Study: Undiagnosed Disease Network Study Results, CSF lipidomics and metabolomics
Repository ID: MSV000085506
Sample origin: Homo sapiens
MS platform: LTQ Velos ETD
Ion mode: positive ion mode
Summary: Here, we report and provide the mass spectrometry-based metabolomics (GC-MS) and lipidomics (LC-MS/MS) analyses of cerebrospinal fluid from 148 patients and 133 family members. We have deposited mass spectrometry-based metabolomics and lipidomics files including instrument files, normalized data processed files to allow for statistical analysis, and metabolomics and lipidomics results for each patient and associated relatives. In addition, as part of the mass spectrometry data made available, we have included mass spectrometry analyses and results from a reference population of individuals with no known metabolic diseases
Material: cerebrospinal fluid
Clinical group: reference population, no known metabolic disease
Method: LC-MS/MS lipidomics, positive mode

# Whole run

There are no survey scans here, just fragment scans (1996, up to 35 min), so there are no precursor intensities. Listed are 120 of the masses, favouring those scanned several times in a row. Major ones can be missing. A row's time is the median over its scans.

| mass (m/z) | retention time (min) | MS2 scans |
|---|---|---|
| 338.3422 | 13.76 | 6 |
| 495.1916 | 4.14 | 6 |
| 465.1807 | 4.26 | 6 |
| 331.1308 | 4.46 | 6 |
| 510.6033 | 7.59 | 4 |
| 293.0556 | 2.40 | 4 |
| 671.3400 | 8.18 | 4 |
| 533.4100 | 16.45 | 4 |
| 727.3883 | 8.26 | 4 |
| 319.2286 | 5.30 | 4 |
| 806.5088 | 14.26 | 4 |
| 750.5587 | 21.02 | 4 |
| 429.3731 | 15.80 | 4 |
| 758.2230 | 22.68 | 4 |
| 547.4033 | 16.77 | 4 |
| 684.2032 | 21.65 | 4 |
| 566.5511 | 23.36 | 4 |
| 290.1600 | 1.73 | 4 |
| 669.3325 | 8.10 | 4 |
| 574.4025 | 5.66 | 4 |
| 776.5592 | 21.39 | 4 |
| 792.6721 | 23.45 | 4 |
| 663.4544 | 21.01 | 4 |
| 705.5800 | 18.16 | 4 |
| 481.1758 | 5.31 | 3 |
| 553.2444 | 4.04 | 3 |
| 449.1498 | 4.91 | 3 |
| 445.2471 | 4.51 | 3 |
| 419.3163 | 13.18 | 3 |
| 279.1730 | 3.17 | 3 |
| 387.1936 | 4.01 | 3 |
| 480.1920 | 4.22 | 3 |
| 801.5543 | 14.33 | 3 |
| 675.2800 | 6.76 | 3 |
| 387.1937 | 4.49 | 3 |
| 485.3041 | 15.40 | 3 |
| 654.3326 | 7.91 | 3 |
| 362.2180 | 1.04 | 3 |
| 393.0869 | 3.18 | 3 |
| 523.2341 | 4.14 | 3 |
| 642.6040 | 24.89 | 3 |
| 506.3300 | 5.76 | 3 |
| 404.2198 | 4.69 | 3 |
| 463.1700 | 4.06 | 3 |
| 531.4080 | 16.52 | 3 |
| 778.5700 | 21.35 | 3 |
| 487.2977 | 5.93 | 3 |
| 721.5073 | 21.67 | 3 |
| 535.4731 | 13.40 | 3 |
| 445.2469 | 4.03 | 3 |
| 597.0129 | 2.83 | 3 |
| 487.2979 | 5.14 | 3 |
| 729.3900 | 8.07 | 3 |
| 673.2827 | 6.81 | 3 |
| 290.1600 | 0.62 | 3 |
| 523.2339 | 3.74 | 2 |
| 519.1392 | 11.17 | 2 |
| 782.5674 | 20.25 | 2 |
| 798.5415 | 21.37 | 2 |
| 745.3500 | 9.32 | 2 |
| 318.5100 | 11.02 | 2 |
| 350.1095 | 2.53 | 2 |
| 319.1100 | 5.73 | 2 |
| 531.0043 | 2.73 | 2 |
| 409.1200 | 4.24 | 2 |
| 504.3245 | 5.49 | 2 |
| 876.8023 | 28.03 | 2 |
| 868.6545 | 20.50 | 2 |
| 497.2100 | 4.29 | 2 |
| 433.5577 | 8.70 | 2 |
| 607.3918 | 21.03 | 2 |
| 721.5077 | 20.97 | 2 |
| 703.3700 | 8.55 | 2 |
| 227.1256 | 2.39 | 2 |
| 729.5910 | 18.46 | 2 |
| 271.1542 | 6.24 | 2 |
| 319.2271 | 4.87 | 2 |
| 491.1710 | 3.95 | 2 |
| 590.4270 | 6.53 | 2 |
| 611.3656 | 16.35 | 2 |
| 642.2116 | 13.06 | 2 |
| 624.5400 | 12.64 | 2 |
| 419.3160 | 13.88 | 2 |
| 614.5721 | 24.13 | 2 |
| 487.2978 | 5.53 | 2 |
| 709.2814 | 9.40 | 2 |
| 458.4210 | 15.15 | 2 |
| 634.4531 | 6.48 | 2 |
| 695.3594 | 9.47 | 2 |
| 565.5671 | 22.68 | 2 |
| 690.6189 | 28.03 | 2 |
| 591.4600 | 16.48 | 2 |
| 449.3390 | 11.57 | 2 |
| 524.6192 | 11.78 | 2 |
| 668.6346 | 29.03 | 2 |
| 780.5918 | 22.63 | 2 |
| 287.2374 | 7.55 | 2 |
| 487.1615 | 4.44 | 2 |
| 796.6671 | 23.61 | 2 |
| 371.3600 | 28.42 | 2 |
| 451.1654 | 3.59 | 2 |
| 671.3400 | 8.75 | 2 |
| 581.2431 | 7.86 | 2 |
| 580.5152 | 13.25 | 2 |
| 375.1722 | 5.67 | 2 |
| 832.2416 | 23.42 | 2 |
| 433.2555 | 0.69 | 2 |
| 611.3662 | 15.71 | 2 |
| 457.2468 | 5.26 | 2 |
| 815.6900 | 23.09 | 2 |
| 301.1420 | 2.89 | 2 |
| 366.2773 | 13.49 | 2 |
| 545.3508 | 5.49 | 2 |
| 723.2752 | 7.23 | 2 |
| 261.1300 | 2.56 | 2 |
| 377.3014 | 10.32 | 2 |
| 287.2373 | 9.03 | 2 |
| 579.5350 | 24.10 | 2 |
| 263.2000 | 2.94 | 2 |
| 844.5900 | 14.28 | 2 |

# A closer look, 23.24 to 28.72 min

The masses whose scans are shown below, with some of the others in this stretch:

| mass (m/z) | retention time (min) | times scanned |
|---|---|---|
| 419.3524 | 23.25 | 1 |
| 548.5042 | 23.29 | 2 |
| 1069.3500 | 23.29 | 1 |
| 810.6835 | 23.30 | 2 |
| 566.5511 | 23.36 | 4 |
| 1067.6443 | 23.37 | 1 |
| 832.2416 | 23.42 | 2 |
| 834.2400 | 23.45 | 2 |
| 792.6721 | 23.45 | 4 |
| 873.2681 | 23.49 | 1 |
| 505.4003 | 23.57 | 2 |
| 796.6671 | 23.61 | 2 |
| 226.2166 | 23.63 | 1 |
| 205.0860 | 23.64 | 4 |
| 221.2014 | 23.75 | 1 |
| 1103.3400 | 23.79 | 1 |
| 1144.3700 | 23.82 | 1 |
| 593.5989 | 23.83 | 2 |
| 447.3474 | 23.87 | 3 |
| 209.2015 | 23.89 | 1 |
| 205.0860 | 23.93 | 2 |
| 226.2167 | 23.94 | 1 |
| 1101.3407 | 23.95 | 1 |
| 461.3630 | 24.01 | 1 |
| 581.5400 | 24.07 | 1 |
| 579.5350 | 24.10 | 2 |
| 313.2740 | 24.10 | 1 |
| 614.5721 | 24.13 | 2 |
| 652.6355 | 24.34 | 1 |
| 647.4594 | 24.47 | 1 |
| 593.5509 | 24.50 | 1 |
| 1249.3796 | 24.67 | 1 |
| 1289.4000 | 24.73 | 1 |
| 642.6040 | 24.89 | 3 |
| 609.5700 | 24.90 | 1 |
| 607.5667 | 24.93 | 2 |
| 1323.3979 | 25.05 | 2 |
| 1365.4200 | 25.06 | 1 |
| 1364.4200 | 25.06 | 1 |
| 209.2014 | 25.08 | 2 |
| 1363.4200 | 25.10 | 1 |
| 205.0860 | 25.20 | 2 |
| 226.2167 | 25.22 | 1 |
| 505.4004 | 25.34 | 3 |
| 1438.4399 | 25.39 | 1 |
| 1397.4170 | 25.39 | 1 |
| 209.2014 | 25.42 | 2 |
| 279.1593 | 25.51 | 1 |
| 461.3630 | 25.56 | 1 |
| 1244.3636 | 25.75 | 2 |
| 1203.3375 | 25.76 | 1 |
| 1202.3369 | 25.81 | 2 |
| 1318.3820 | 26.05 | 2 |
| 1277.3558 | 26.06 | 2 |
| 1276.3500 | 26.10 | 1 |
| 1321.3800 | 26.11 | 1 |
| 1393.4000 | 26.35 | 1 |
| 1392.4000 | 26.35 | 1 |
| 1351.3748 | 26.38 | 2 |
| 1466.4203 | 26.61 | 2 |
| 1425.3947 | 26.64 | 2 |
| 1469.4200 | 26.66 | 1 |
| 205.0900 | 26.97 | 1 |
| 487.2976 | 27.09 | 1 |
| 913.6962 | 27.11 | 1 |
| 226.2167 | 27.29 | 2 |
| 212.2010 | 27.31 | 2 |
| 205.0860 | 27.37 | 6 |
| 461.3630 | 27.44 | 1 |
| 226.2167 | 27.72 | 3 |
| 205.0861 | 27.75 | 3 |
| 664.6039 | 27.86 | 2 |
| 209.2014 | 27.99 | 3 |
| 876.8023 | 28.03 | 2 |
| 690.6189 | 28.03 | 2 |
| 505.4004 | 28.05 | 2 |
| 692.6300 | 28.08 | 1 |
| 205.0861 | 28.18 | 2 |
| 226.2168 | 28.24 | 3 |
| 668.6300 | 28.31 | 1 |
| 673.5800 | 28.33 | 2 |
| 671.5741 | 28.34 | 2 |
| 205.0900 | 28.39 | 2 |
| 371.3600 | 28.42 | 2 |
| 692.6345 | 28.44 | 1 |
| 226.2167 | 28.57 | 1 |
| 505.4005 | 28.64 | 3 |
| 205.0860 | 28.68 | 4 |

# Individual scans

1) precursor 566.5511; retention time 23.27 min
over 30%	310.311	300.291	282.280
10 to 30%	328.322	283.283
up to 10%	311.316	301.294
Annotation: C36H72NO3+; most likely C36H71NO3 as [M+H]+. No structure assigned. (p = 0.99).
Chance of each structure for C36H71NO3 [M+H]+: 0.06 N-hexadecanoyl-N-(2-hydroxyethyl)octadecanamide, CCCCCCCCCCCCCCCCCC(=O)N(CCO)C(=O)CCCCCCCCCCCCCCC | 0.03 CCCCCCCCCCCCCCCCCC(=O)NCCOC(=O)CCCCCCCCCCCCCCC (in silico) | 0.03 CCCCCCCCCCCCCCCCCC(=O)OCCNC(=O)CCCCCCCCCCCCCCC (in silico) | 0.88 not listed
Peaks: 328.322 = C20H42NO2+ | 310.311 = C20H40NO+ | 300.291 = C18H38NO2+ | 282.280 = C18H36NO+

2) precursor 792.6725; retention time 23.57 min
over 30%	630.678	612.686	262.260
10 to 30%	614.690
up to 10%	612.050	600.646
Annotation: Tentative composition C48H90NO7+. A better scan would help confirm this. Some main peaks are unassigned, so the spectrum may be mixed.

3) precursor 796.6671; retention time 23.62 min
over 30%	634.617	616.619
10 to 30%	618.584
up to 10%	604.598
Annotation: C47H90NO8+; most likely C47H89NO8 as [M+H]+. No structure assigned. A better scan would help confirm this. (p = 0.91).
Peaks: 618.584 = C40H76NO3+

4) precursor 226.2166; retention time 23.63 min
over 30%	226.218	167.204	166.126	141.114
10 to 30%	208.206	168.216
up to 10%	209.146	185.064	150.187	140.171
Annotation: Tentative composition C14H28NO+. A better scan would help confirm this.

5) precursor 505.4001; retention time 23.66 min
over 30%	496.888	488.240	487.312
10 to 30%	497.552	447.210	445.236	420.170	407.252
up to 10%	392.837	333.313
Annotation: Tentative composition C30H53N2O4+. A better scan would help confirm this. Some main peaks are unassigned, so the spectrum may be mixed.

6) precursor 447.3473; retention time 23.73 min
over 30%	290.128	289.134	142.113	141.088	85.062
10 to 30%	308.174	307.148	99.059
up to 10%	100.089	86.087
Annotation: Tentative composition C28H47O4+. Some main peaks are unassigned, so the spectrum may be mixed.

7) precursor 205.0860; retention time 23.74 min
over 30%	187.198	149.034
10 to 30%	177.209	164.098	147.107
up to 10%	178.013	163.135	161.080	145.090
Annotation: Tentative composition C12H13O3+. A better scan would help confirm this. Some main peaks are unassigned, so the spectrum may be mixed.

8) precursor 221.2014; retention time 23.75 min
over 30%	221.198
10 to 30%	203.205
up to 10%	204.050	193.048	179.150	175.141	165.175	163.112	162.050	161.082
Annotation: Formula: undetermined. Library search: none.

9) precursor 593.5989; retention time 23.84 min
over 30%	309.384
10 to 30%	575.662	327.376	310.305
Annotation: Tentative composition C38H77N2O2+. A better scan would help confirm this. Some main peaks are unassigned, so the spectrum may be mixed.

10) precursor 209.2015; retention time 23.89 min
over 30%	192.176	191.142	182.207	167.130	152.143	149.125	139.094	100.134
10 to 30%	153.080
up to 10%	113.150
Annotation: Ion formula C13H25N2+; adduct and structure open. A better scan would help confirm this.

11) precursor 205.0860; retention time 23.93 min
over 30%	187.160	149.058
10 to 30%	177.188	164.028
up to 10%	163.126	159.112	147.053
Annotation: Ion formula C12H13O3+; adduct and structure open. A better scan would help confirm this. Some main peaks are unassigned, so the spectrum may be mixed.

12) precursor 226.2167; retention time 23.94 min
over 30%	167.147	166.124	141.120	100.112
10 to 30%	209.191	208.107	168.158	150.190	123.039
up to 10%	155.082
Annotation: C14H28NO+; most likely C14H27NO as [M+H]+. No structure assigned.

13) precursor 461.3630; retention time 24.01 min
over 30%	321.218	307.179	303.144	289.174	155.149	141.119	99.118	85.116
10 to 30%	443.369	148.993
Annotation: Tentative composition C29H49O4+. A better scan would help confirm this. Some main peaks are unassigned, so the spectrum may be mixed.

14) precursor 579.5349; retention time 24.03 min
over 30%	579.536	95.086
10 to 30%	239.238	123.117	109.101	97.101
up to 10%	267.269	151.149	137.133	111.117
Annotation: Ion formula C37H71O4+; adduct and structure open. (p = 1.00).
Peaks: 579.536 = precursor | 267.269 = C18H35O+ | 239.238 = C16H31O+ | 151.149 = C11H19+ | 137.133 = C10H17+ | 123.117 = C9H15+ | 111.117 = C8H15+ | 109.101 = C8H13+ | 97.101 = C7H13+ | 95.086 = C7H11+

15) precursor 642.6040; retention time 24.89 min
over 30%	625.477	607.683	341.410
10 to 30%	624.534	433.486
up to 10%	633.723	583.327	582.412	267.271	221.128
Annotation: Tentative composition C39H80NO5+.

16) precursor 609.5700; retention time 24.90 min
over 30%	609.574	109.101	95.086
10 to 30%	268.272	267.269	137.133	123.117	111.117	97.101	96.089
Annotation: Small ions: 137.133 C10H17+, 123.117 C9H15+, 111.117 C8H15+, 109.101 C8H13+, 97.101 C7H13+, 95.086 C7H11+. Formula: undetermined. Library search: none.

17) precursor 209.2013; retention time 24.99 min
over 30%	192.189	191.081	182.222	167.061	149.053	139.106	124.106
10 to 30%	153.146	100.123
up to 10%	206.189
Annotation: Ion formula C13H25N2+; adduct and structure open. A better scan would help confirm this.

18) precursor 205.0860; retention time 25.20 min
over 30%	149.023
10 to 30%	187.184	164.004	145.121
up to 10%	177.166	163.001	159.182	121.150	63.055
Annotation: Ion formula C12H13O3+; adduct and structure open. (p = 0.95).
Peaks: 149.023 = C8H5O3+

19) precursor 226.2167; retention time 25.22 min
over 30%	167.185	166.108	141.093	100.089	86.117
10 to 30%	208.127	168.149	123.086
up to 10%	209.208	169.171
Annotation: Tentative composition C14H28NO+.

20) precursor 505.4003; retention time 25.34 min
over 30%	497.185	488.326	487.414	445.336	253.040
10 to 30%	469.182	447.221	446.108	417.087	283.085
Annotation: Tentative composition C30H53N2O4+. A better scan would help confirm this.

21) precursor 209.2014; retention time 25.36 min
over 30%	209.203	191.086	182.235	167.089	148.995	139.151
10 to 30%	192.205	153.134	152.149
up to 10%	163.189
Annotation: Ion formula C13H25N2+; adduct and structure open. A better scan would help confirm this.

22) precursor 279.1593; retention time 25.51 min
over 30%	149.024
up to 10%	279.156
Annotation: C16H23O4+; most likely C16H22O4 as [M+H]+. No structure assigned. (p = 0.89).
Chance of each structure for C16H22O4 [M+H]+: 0.34 Dibutyl phthalate, CCCCOC(=O)c1ccccc1C(=O)OCCCC | 0.07 Diisobutyl phthalate, CC(C)COC(=O)c1ccccc1C(=O)OCC(C)C | 0.05 Octyl hydrogen phthalate, CCCCCCCCOC(=O)c1ccccc1C(=O)O | 0.54 not listed
Peaks: 279.156 = precursor | 149.024 = C8H5O3+

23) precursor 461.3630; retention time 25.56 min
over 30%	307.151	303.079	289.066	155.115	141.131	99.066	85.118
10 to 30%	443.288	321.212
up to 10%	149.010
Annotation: Ion formula C29H49O4+; adduct and structure open. A better scan would help confirm this. Some main peaks are unassigned, so the spectrum may be mixed.

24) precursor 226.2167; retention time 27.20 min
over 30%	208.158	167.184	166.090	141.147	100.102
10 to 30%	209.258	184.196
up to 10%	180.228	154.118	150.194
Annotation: Tentative composition C14H28NO+. A better scan would help confirm this. Some main peaks are unassigned, so the spectrum may be mixed.

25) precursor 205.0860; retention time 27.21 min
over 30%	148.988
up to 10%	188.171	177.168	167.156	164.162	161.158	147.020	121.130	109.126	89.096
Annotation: Tentative composition C12H13O3+. A better scan would help confirm this. Some main peaks are unassigned, so the spectrum may be mixed.

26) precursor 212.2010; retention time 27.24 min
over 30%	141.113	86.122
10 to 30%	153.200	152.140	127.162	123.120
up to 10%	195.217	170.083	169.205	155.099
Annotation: Tentative composition C13H26NO+. A better scan would help confirm this.

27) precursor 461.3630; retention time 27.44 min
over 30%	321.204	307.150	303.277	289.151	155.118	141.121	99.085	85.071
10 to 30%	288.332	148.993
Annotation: Tentative composition C29H49O4+. Another ion of the same compound would help confirm this. Some main peaks are unassigned, so the spectrum may be mixed.

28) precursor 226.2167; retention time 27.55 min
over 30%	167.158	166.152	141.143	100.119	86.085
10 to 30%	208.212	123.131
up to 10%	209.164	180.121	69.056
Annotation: Tentative composition C14H28NO+. A better scan would help confirm this. Some main peaks are unassigned, so the spectrum may be mixed.

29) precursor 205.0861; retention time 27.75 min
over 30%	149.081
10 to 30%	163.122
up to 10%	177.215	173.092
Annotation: Tentative composition C12H13O3+. A better scan would help confirm this. Some main peaks are unassigned, so the spectrum may be mixed.

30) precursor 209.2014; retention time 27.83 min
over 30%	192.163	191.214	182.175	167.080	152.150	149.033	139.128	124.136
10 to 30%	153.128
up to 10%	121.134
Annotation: Ion formula C13H25N2+; adduct and structure open. A better scan would help confirm this.

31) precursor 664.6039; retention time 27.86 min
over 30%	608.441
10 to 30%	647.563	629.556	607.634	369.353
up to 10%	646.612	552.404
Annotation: Tentative composition C45H78NO2+. Some main peaks are unassigned, so the spectrum may be mixed.

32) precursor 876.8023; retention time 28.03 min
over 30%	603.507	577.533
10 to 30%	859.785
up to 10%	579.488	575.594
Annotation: Tentative composition C55H106NO6+. A better scan would help confirm this.

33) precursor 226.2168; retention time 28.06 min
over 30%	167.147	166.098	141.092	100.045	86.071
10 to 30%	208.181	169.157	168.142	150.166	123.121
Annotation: Tentative composition C14H28NO+. A better scan would help confirm this. Some main peaks are unassigned, so the spectrum may be mixed.

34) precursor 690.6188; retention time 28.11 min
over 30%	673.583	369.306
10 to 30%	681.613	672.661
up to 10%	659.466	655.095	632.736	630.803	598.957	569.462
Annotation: Tentative composition C47H80NO2+.

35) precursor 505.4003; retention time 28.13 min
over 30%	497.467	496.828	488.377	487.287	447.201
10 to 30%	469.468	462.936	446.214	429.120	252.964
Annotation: Ion formula C30H53N2O4+; adduct and structure open. A better scan would help confirm this.

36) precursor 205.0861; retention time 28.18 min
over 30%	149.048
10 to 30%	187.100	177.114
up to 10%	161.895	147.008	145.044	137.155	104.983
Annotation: Ion formula C12H13O3+; adduct and structure open. A better scan would help confirm this. Some main peaks are unassigned, so the spectrum may be mixed.

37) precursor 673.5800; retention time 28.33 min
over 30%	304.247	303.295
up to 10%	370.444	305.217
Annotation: Tentative composition C45H76NaO2+. The selected precursor is its M+2 isotope peak.

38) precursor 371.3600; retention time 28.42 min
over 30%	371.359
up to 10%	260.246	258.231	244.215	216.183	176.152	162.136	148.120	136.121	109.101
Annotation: Small ions: 109.101 C8H13+. Formula: undetermined. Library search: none.

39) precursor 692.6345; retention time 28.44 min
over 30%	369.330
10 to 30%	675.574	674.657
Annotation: Tentative composition C47H82NO2+. A better scan would help confirm this. Some main peaks are unassigned, so the spectrum may be mixed.

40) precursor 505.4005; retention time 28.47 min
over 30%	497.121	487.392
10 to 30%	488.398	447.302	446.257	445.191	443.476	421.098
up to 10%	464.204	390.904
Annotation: Tentative composition C30H53N2O4+.

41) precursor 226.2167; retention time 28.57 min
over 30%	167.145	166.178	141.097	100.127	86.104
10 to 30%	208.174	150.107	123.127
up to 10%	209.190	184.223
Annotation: Tentative composition C14H28NO+. A better scan would help confirm this. Some main peaks are unassigned, so the spectrum may be mixed.

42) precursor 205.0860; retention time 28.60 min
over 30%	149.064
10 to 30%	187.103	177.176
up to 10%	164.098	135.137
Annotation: Tentative composition C12H13O3+. A better scan would help confirm this. Some main peaks are unassigned, so the spectrum may be mixed.

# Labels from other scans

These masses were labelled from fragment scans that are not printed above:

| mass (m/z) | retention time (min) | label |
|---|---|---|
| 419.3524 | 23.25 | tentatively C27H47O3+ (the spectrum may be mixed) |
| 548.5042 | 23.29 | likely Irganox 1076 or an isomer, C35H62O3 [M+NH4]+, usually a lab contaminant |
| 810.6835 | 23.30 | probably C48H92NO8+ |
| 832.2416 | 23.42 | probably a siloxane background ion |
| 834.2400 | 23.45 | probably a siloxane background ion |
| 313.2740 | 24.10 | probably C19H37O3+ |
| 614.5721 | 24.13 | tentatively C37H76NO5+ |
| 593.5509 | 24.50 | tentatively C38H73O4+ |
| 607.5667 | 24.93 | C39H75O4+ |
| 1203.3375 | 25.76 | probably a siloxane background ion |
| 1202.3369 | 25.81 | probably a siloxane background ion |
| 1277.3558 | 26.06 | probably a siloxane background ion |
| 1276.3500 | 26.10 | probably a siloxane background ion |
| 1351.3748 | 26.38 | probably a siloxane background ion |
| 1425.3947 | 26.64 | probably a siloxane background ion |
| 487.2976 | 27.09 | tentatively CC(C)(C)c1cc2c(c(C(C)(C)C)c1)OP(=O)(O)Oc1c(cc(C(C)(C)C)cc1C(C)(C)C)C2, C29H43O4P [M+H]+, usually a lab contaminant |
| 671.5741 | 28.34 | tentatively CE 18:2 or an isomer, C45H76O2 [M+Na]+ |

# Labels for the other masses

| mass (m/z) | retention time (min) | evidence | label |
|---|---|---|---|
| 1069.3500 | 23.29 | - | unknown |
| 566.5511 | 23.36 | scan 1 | probably C36H71NO3 [M+H]+ |
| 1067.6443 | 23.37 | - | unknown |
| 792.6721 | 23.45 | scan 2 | tentatively C48H90NO7+ (the spectrum may be mixed) |
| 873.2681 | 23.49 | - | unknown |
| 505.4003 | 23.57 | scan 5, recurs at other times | tentatively C30H53N2O4+ (the spectrum may be mixed) (perhaps background, or a peak's tail) |
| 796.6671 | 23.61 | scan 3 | probably C47H89NO8 [M+H]+ |
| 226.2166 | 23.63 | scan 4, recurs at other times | tentatively C14H28NO+ (perhaps background, or a peak's tail) |
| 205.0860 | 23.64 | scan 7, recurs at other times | tentatively C12H13O3+ (the spectrum may be mixed) (perhaps background, or a peak's tail) |
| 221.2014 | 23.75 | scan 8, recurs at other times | unknown (perhaps background, or a peak's tail) |
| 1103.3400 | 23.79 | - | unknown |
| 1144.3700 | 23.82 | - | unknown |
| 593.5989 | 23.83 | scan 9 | tentatively C38H77N2O2+ (the spectrum may be mixed) |
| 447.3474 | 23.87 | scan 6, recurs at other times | tentatively C28H47O4+ (the spectrum may be mixed) (perhaps background, or a peak's tail) |
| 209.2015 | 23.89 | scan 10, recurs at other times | probably C13H25N2+ (perhaps background, or a peak's tail) |
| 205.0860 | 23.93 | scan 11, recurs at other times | probably C12H13O3+ (the spectrum may be mixed) (perhaps background, or a peak's tail) |
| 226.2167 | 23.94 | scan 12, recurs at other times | probably C14H27NO [M+H]+ (perhaps background, or a peak's tail) |
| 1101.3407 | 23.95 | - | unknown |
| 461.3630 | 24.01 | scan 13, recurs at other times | tentatively C29H49O4+ (the spectrum may be mixed) (perhaps background, or a peak's tail) |
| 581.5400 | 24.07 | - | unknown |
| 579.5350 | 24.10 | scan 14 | C37H71O4+ |
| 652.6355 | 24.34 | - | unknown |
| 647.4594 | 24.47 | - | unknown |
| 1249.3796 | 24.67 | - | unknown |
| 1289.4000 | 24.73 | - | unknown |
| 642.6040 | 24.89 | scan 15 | tentatively C39H80NO5+ |
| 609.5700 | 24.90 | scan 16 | unknown |
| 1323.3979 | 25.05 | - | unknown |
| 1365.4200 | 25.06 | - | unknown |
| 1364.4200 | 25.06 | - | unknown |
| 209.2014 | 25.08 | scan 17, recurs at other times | probably C13H25N2+ (perhaps background, or a peak's tail) |
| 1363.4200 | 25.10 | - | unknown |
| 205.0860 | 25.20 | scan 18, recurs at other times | C12H13O3+ (perhaps background, or a peak's tail) |
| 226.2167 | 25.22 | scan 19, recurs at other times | tentatively C14H28NO+ (perhaps background, or a peak's tail) |
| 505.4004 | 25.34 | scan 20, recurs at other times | tentatively C30H53N2O4+ (perhaps background, or a peak's tail) |
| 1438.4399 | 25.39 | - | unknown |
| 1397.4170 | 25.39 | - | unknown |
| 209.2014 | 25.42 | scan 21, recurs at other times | probably C13H25N2+ (perhaps background, or a peak's tail) |
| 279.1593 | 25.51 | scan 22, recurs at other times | probably C16H22O4 [M+H]+ (perhaps background, or a peak's tail) |
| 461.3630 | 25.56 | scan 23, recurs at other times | probably C29H49O4+ (the spectrum may be mixed) (perhaps background, or a peak's tail) |
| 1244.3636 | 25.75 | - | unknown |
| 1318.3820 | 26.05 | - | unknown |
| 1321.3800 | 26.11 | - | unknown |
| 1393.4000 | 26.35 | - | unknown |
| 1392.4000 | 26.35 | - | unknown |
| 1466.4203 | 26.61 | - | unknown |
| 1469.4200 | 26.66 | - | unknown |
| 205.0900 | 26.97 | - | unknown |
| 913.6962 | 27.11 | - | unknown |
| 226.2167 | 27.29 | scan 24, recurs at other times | tentatively C14H28NO+ (the spectrum may be mixed) (perhaps background, or a peak's tail) |
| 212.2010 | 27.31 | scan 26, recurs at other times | tentatively C13H26NO+ (perhaps background, or a peak's tail) |
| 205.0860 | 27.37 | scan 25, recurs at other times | tentatively C12H13O3+ (the spectrum may be mixed) (perhaps background, or a peak's tail) |
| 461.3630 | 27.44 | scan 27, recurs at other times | tentatively C29H49O4+ (the spectrum may be mixed) (perhaps background, or a peak's tail) |
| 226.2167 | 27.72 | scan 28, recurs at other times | tentatively C14H28NO+ (the spectrum may be mixed) (perhaps background, or a peak's tail) |
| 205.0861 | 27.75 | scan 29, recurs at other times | tentatively C12H13O3+ (the spectrum may be mixed) (perhaps background, or a peak's tail) |
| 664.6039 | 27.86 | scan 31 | tentatively C45H78NO2+ (the spectrum may be mixed) |
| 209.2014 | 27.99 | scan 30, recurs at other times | probably C13H25N2+ (perhaps background, or a peak's tail) |
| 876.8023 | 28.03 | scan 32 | tentatively C55H106NO6+ |
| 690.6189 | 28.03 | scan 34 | tentatively C47H80NO2+ |
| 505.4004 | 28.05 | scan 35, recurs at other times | probably C30H53N2O4+ (perhaps background, or a peak's tail) |
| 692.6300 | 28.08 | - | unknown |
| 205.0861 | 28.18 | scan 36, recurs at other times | probably C12H13O3+ (the spectrum may be mixed) (perhaps background, or a peak's tail) |
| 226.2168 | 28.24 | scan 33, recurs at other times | tentatively C14H28NO+ (the spectrum may be mixed) (perhaps background, or a peak's tail) |
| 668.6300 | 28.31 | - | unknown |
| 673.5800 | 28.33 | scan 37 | perhaps an isotope peak of C45H76NaO2+ |
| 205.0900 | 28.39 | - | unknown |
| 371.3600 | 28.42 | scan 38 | unknown |
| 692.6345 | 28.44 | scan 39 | tentatively C47H82NO2+ (the spectrum may be mixed) |
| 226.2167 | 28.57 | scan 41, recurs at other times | tentatively C14H28NO+ (the spectrum may be mixed) (perhaps background, or a peak's tail) |
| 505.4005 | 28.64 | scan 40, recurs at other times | tentatively C30H53N2O4+ (perhaps background, or a peak's tail) |
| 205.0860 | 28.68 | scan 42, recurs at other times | tentatively C12H13O3+ (the spectrum may be mixed) (perhaps background, or a peak's tail) |